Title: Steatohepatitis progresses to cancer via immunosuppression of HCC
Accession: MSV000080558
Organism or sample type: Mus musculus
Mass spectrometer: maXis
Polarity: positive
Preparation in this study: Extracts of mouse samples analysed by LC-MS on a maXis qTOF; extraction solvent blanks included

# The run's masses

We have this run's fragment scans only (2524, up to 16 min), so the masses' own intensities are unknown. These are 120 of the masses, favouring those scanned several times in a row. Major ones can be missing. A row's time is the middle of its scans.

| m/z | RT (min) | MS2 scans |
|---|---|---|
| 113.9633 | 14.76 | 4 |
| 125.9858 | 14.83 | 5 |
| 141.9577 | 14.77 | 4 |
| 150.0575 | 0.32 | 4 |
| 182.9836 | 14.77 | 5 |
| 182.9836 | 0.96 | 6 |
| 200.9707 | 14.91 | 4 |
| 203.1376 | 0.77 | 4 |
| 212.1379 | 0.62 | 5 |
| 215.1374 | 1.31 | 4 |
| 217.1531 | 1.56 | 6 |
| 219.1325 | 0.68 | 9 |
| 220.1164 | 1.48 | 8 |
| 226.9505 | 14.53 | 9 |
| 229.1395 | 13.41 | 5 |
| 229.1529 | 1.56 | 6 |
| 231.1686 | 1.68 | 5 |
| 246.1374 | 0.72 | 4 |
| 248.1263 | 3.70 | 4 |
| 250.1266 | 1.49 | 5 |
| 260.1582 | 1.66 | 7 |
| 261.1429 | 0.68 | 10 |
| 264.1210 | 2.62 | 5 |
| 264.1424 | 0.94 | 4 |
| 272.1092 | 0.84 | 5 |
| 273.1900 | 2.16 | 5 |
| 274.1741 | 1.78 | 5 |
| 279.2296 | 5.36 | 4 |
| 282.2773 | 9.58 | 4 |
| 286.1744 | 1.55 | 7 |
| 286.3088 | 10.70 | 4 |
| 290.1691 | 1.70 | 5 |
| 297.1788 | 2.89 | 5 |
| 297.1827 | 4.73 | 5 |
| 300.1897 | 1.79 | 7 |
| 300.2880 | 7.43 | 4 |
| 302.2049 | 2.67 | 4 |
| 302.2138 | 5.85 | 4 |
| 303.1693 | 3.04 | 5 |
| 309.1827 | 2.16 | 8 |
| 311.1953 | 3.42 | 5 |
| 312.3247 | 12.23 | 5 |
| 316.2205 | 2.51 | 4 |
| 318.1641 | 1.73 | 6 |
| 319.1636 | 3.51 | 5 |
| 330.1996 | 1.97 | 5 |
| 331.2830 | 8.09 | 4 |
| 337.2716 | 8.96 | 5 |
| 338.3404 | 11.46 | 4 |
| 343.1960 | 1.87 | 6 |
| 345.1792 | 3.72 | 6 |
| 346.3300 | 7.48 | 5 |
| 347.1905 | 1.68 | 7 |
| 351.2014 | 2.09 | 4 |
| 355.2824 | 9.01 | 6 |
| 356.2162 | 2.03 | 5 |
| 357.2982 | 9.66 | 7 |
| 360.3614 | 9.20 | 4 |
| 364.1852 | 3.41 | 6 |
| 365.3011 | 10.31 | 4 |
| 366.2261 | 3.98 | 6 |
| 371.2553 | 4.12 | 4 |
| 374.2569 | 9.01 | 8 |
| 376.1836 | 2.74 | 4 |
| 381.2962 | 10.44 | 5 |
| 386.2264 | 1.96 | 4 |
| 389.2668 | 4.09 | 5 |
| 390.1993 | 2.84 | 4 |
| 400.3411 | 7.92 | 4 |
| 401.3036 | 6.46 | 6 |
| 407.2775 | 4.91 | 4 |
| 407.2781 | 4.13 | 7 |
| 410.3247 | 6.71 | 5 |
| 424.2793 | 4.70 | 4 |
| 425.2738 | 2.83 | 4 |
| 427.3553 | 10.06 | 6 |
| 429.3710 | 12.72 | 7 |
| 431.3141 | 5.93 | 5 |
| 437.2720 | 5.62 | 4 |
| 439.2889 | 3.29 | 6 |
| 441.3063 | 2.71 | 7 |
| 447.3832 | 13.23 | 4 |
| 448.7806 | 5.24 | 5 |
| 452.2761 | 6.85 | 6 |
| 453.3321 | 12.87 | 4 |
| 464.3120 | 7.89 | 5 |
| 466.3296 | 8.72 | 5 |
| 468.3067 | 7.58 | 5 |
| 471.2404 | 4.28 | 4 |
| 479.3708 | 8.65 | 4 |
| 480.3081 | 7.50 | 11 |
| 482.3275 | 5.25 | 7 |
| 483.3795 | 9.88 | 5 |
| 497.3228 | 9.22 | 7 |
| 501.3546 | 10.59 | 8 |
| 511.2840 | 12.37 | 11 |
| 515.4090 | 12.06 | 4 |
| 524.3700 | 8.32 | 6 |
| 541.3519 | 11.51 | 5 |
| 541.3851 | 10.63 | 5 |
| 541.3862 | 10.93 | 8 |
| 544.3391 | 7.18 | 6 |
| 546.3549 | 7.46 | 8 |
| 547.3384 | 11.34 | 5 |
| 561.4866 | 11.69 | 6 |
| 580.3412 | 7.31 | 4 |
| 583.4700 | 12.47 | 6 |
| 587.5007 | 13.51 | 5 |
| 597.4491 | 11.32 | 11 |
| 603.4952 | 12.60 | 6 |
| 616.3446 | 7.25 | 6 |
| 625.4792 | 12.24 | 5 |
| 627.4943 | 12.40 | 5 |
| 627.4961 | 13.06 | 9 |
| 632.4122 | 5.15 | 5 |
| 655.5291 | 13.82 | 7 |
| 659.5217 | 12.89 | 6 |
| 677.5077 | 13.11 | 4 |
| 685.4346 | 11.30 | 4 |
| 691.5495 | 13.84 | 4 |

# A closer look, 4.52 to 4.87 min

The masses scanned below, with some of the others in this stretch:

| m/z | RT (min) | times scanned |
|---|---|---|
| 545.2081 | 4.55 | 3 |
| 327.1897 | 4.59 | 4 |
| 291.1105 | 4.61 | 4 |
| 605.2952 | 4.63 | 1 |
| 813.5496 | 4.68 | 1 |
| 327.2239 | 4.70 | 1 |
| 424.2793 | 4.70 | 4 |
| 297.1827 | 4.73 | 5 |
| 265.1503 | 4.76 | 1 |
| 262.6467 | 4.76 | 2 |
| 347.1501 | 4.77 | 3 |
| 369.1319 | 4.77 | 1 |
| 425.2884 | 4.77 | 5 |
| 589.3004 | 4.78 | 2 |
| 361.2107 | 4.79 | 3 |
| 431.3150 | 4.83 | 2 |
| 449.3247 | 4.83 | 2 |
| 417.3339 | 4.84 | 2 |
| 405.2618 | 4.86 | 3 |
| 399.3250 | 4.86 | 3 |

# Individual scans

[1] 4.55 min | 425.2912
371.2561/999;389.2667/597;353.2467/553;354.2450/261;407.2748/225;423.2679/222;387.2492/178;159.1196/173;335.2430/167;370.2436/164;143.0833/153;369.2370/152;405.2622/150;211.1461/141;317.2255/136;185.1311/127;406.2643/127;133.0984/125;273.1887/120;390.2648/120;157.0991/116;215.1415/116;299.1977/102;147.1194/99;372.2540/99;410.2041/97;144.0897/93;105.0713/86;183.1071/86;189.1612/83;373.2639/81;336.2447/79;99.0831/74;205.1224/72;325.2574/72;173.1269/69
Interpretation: Ion C24H41O6+, likely [M+H]+ of C24H40O6; structure open.
Peaks:
- 185.1311: C14H17+
- 205.1224: C13H17O2+
- 211.1461: C16H19+
- 215.1415: C15H19O+
- 335.2430: C17H35O6+
- 353.2467: C24H33O2+
- 371.2561: C24H35O3+
- 389.2667: C24H37O4+
- 407.2748: C24H39O5+

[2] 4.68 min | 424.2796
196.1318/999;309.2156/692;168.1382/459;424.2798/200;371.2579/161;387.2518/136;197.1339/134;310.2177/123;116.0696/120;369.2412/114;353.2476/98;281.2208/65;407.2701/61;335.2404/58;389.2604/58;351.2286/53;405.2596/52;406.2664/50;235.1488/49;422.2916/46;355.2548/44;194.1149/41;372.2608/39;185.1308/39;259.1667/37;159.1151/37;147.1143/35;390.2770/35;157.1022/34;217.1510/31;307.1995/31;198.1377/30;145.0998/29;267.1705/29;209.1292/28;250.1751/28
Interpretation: Ion C22H38N3O5+, likely [M+H]+ of C22H37N3O5; structure open.
Peaks:
- 116.0696: C5H10NO2+
- 168.1382: C10H18NO+
- 196.1318: C11H18NO2+
- 281.2208: C16H29N2O2+
- 309.2156: C17H29N2O3+
- 355.2548: C19H35N2O4+
- 369.2412: C22H31N3O2+•
- 387.2518: C22H33N3O3+•
- 406.2664: C22H36N3O4+
- 424.2798: C22H38N3O5+ (precursor)

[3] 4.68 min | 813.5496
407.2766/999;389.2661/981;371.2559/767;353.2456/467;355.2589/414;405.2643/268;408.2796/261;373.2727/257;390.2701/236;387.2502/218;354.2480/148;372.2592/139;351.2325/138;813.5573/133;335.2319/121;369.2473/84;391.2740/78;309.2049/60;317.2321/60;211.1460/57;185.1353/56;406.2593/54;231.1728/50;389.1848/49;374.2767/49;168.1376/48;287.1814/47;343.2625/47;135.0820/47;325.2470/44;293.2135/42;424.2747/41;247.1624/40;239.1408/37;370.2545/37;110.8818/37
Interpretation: Composition C48H77O10+; not identified further.
Peaks:
- 211.1460: C16H19+
- 231.1728: C16H23O+
- 309.2049: C18H29O4+
- 317.2321: C17H33O5+
- 343.2625: C23H35O2+
- 351.2325: C24H31O2+
- 353.2456: C24H33O2+
- 355.2589: C24H35O2+
- 369.2473: C17H37O8+
- 371.2559: C24H35O3+
- 373.2727: C24H37O3+
- 387.2502: C24H35O4+
- 389.2661: C24H37O4+
- 405.2643: C24H37O5+
- 407.2766: C24H39O5+

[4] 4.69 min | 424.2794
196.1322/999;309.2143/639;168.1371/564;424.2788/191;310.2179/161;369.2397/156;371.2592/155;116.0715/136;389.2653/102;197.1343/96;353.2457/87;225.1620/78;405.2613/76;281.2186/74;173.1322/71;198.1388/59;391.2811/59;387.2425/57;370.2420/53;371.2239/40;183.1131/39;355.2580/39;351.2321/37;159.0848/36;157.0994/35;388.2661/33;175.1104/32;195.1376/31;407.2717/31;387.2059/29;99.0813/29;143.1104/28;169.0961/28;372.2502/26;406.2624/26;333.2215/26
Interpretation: Ion C22H38N3O5+, likely [M+H]+ of C22H37N3O5; structure open.
Peaks:
- 168.1371: C10H18NO+
- 173.1322: C13H17+
- 196.1322: C11H18NO2+
- 225.1620: C17H21+
- 309.2143: C17H29N2O3+
- 369.2397: C22H31N3O2+•
- 389.2653: C22H35N3O3+•
- 424.2788: C22H38N3O5+ (precursor)

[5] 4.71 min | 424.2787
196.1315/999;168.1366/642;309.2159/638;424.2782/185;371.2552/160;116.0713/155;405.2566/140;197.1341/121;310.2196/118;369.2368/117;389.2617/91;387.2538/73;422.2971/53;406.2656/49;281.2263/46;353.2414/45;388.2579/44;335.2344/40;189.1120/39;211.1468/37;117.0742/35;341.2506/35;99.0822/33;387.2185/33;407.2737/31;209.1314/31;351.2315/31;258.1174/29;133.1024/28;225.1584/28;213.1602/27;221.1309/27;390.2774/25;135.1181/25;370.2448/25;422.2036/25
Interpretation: Ion C22H38N3O5+, likely [M+H]+ of C22H37N3O5; structure open.
Peaks:
- 168.1366: C10H18NO+
- 196.1315: C11H18NO2+
- 281.2263: C21H29+
- 309.2159: C17H29N2O3+
- 353.2414: C19H33N2O4+
- 369.2368: C19H33N2O5+
- 371.2552: C22H33N3O2+•
- 388.2579: C22H34N3O3+
- 406.2656: C22H36N3O4+
- 424.2782: C22H38N3O5+ (precursor)

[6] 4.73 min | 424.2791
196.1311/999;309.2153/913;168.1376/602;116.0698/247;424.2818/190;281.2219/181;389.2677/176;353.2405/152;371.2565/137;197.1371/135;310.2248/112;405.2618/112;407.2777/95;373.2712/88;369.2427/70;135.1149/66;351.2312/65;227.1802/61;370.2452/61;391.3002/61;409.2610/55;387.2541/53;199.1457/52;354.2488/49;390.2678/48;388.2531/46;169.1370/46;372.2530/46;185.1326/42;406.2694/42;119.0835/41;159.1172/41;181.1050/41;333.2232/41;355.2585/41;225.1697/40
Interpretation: Ion C22H38N3O5+, likely [M+H]+ of C22H37N3O5; structure open.
Peaks:
- 116.0698: C5H10NO2+
- 159.1172: C12H15+
- 168.1376: C10H18NO+
- 185.1326: C14H17+
- 196.1311: C11H18NO2+
- 281.2219: C16H29N2O2+
- 309.2153: C17H29N2O3+
- 310.2248: C20H28N3+
- 353.2405: C19H33N2O4+
- 355.2585: C19H35N2O4+
- 370.2452: C22H32N3O2+
- 371.2565: C22H33N3O2+•
- 389.2677: C22H35N3O3+•
- 405.2618: C22H35N3O4+•
- 406.2694: C22H36N3O4+
- 424.2818: C22H38N3O5+ (precursor)

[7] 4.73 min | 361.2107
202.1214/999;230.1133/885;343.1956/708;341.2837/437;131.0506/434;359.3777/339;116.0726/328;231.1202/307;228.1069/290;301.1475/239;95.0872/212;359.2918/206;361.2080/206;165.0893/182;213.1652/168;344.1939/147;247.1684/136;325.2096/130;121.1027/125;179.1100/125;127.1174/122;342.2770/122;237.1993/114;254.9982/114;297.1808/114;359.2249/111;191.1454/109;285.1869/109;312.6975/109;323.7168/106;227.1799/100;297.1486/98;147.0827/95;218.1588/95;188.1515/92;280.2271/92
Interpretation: Ion C20H29N2O4+, likely [M+H]+ of C20H28N2O4; structure open.

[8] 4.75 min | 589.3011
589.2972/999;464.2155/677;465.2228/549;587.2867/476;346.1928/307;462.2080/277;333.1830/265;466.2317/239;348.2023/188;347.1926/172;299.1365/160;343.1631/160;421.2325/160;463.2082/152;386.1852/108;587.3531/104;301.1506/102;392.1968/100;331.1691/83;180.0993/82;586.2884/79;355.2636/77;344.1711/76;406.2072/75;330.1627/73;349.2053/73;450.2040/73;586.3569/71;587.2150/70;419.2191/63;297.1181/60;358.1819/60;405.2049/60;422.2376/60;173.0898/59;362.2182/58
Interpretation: Ion C33H41N4O6+, likely [M+H]+ of C33H40N4O6; structure open.
Candidates for C33H40N4O6 [M+H]+, with the chance of each:
- CC=C1C(=Cc2[nH]c(C=C3N=C(CC4NC(=O)C(CC)=C4C)C(C)=C3CCC(=O)O)c(CCC(=O)O)c2C)NC(=O)C1C (in silico) 11%
- something else 89%
Peaks:
- 297.1181: C12H17N4O5+
- 299.1365: C17H19N2O3+
- 330.1627: C14H24N3O6+
- 331.1691: C23H23O2+
- 333.1830: C23H25O2+
- 343.1631: C19H23N2O4+
- 344.1711: C19H24N2O4+•
- 346.1928: C24H26O2+•
- 348.2023: C19H28N2O4+•
- 355.2636: C24H35O2+
- 386.1852: C24H24N3O2+
- 405.2049: C26H29O4+
- 406.2072: C21H30N2O6+•
- 419.2191: C27H31O4+
- 450.2040: C30H28NO3+
- 463.2082: C28H31O6+
- 464.2155: C26H30N3O5+
- 465.2228: C28H33O6+
- 466.2317: C26H32N3O5+
- 589.2972: C33H41N4O6+ (precursor)

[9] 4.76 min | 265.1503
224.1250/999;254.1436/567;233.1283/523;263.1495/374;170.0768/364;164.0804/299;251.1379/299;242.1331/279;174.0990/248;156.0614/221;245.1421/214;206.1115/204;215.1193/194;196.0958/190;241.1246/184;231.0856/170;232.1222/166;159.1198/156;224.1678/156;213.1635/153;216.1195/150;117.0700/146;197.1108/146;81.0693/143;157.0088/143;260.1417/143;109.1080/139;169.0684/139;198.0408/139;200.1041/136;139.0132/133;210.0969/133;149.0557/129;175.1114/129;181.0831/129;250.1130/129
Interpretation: Low-mass fragments fit 81.0693 C6H9+.

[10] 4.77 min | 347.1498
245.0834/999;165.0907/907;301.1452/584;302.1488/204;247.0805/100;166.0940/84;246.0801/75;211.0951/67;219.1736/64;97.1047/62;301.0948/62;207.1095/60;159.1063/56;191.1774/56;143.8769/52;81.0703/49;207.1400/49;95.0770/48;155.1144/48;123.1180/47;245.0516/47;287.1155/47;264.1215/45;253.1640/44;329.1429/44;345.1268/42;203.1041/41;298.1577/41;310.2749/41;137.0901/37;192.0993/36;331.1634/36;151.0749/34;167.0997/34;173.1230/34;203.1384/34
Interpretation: Ion C16H27O6S+, likely [M+H]+ of C16H26O6S; structure open.
Peaks:
- 81.0703: C6H9+
- 165.0907: C10H13O2+
- 191.1774: C14H23+
- 207.1400: C10H23O2S+
- 211.0951: C11H15O4+
- 219.1736: C15H23O+
- 245.0834: C11H17O4S+
- 301.1452: C15H25O4S+

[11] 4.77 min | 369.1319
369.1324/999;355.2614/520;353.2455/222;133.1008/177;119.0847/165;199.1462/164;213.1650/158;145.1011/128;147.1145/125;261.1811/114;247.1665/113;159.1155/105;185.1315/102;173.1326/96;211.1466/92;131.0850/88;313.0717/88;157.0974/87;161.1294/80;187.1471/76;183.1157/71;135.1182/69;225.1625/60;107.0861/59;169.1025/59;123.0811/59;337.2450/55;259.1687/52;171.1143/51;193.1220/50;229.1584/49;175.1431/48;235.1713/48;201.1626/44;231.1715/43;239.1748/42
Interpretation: Appears at about the same time as scan 10, and together they fit one molecule, C16H26O6S, as [M+H]+ there and [M+Na]+ here. That would make the ion C16H26NaO6S+.
Peaks:
- 107.0861: C8H11+
- 119.0847: C9H11+
- 131.0850: C10H11+
- 133.1008: C10H13+
- 145.1011: C11H13+
- 159.1155: C12H15+
- 173.1326: C13H17+
- 185.1315: C14H17+
- 187.1471: C14H19+
- 193.1220: C12H17O2+
- 201.1626: C15H21+
- 213.1650: C13H25S+
- 231.1715: C14H24NaO+
- 247.1665: C14H24NaO2+
- 261.1811: C15H26NaO2+
- 313.0717: C12H18NaO6S+
- 369.1324: C16H26NaO6S+ (precursor)

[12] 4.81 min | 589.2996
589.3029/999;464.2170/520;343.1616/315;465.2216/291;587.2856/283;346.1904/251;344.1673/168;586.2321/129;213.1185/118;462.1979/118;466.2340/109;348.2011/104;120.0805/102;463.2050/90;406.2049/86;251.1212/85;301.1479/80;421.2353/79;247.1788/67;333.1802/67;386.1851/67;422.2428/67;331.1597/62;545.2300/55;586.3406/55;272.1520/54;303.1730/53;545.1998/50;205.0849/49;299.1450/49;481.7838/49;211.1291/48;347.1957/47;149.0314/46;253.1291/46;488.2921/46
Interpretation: Best ion formula, uncertain: C33H41N4O6+. Class: Tetrapyrroles and derivatives.
Candidates for C33H40N4O6 [M+H]+, with the chance of each:
- C=CC1=C(C)C(CC2=NC(=Cc3[nH]c(CC4NC(=O)C(C)=C4CC)c(C)c3CCC(=O)O)C(CCC(=O)O)=C2C)NC1=O 38%
- CCC1=C(C)C(=Cc2[nH]c(Cc3[nH]c(C=C4NC(=O)C(C)=C4CC)c(C)c3CCC(=O)O)c(CCC(=O)O)c2C)NC1=O 7%
- something else 55%
Peaks:
- 120.0805: C8H10N+
- 205.0849: C12H13O3+
- 211.1291: C7H19N2O5+
- 213.1185: C5H17N4O5+
- 247.1788: C15H23N2O+
- 251.1212: C9H19N2O6+
- 253.1291: C11H17N4O3+
- 272.1520: C16H20N2O2+•
- 301.1479: C12H21N4O5+
- 303.1730: C22H23O+
- 331.1597: C13H23N4O6+
- 333.1802: C18H25N2O4+
- 344.1673: C14H24N4O6+•
- 346.1904: C22H24N3O+
- 386.1851: C24H24N3O2+
- 462.1979: C26H28N3O5+
- 463.2050: C26H29N3O5+•
- 465.2216: C28H33O6+
- 589.3029: C33H41N4O6+ (precursor)

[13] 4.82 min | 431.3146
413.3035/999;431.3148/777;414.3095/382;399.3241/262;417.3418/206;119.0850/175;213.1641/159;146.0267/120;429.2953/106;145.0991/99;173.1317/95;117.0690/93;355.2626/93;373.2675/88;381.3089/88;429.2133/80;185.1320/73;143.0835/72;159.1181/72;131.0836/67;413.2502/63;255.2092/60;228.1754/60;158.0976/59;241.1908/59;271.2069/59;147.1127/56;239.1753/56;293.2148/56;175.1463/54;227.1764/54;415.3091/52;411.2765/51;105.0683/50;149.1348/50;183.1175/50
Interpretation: Composition C27H43O4+; not identified further.
Peaks:
- 105.0683: C8H9+
- 117.0690: C9H9+
- 119.0850: C9H11+
- 173.1317: C13H17+
- 175.1463: C13H19+
- 185.1320: C14H17+
- 213.1641: C16H21+
- 255.2092: C19H27+
- 355.2626: C24H35O2+
- 413.3035: C27H41O3+
- 431.3148: C27H43O4+ (precursor)

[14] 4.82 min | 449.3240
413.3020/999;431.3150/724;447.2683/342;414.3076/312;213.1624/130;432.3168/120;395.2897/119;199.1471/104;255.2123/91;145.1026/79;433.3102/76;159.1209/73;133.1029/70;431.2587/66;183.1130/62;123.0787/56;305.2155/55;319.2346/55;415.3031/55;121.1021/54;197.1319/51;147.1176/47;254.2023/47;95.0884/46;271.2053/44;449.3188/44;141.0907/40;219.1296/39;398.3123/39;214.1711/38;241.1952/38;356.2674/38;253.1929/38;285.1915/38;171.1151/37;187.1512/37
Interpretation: Composition C27H45O5+; not identified further. A better scan would help confirm this.
Peaks:
- 123.0787: C8H11O+
- 197.1319: C15H17+
- 199.1471: C15H19+
- 213.1624: C16H21+
- 271.2053: C19H27O+
- 395.2897: C27H39O2+
- 413.3020: C27H41O3+
- 431.3150: C27H43O4+
- 449.3188: C27H45O5+ (precursor)

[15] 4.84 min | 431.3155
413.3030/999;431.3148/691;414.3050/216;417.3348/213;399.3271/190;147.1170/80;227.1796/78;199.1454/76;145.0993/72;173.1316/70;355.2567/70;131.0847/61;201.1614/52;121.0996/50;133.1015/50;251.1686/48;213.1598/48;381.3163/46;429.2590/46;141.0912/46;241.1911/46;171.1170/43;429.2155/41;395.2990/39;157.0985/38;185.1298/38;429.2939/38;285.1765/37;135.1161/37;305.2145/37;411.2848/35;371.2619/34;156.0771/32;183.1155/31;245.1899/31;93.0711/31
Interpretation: Composition C27H43O4+; not identified further.
Peaks:
- 121.0996: C9H13+
- 131.0847: C10H11+
- 133.1015: C10H13+
- 141.0912: C8H13O2+
- 145.0993: C11H13+
- 147.1170: C11H15+
- 171.1170: C13H15+
- 173.1316: C13H17+
- 201.1614: C15H21+
- 227.1796: C17H23+
- 413.3030: C27H41O3+
- 431.3148: C27H43O4+ (precursor)

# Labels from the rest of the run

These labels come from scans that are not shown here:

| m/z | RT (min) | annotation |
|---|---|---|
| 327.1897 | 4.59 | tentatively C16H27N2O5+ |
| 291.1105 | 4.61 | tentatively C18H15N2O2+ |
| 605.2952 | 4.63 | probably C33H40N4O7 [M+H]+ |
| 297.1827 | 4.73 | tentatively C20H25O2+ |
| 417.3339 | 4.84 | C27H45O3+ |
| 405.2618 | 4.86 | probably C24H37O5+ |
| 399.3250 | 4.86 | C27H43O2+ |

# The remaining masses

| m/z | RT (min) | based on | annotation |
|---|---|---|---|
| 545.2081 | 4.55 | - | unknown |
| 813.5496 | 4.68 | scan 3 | C48H77O10+ |
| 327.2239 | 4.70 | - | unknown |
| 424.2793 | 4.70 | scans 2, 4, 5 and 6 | probably C22H37N3O5 [M+H]+ |
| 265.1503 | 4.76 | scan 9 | unknown |
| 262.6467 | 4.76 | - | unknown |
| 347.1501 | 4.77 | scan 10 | probably C16H26O6S [M+H]+ |
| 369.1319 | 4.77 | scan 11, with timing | probably [M+Na]+ of the molecule that gives 347.1501 (C16H26O6S) |
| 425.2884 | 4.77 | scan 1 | probably C24H40O6 [M+H]+ |
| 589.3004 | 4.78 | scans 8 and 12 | probably C33H40N4O6 [M+H]+ |
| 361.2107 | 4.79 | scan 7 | probably C20H28N2O4 [M+H]+ |
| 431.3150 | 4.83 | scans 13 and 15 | C27H43O4+ |
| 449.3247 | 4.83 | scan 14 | probably C27H45O5+ |

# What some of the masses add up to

- At 4.77 min, 2 masses probably come from one molecule, C16H26O6S: 347.1501 [M+H]+ and 369.1319 [M+Na]+.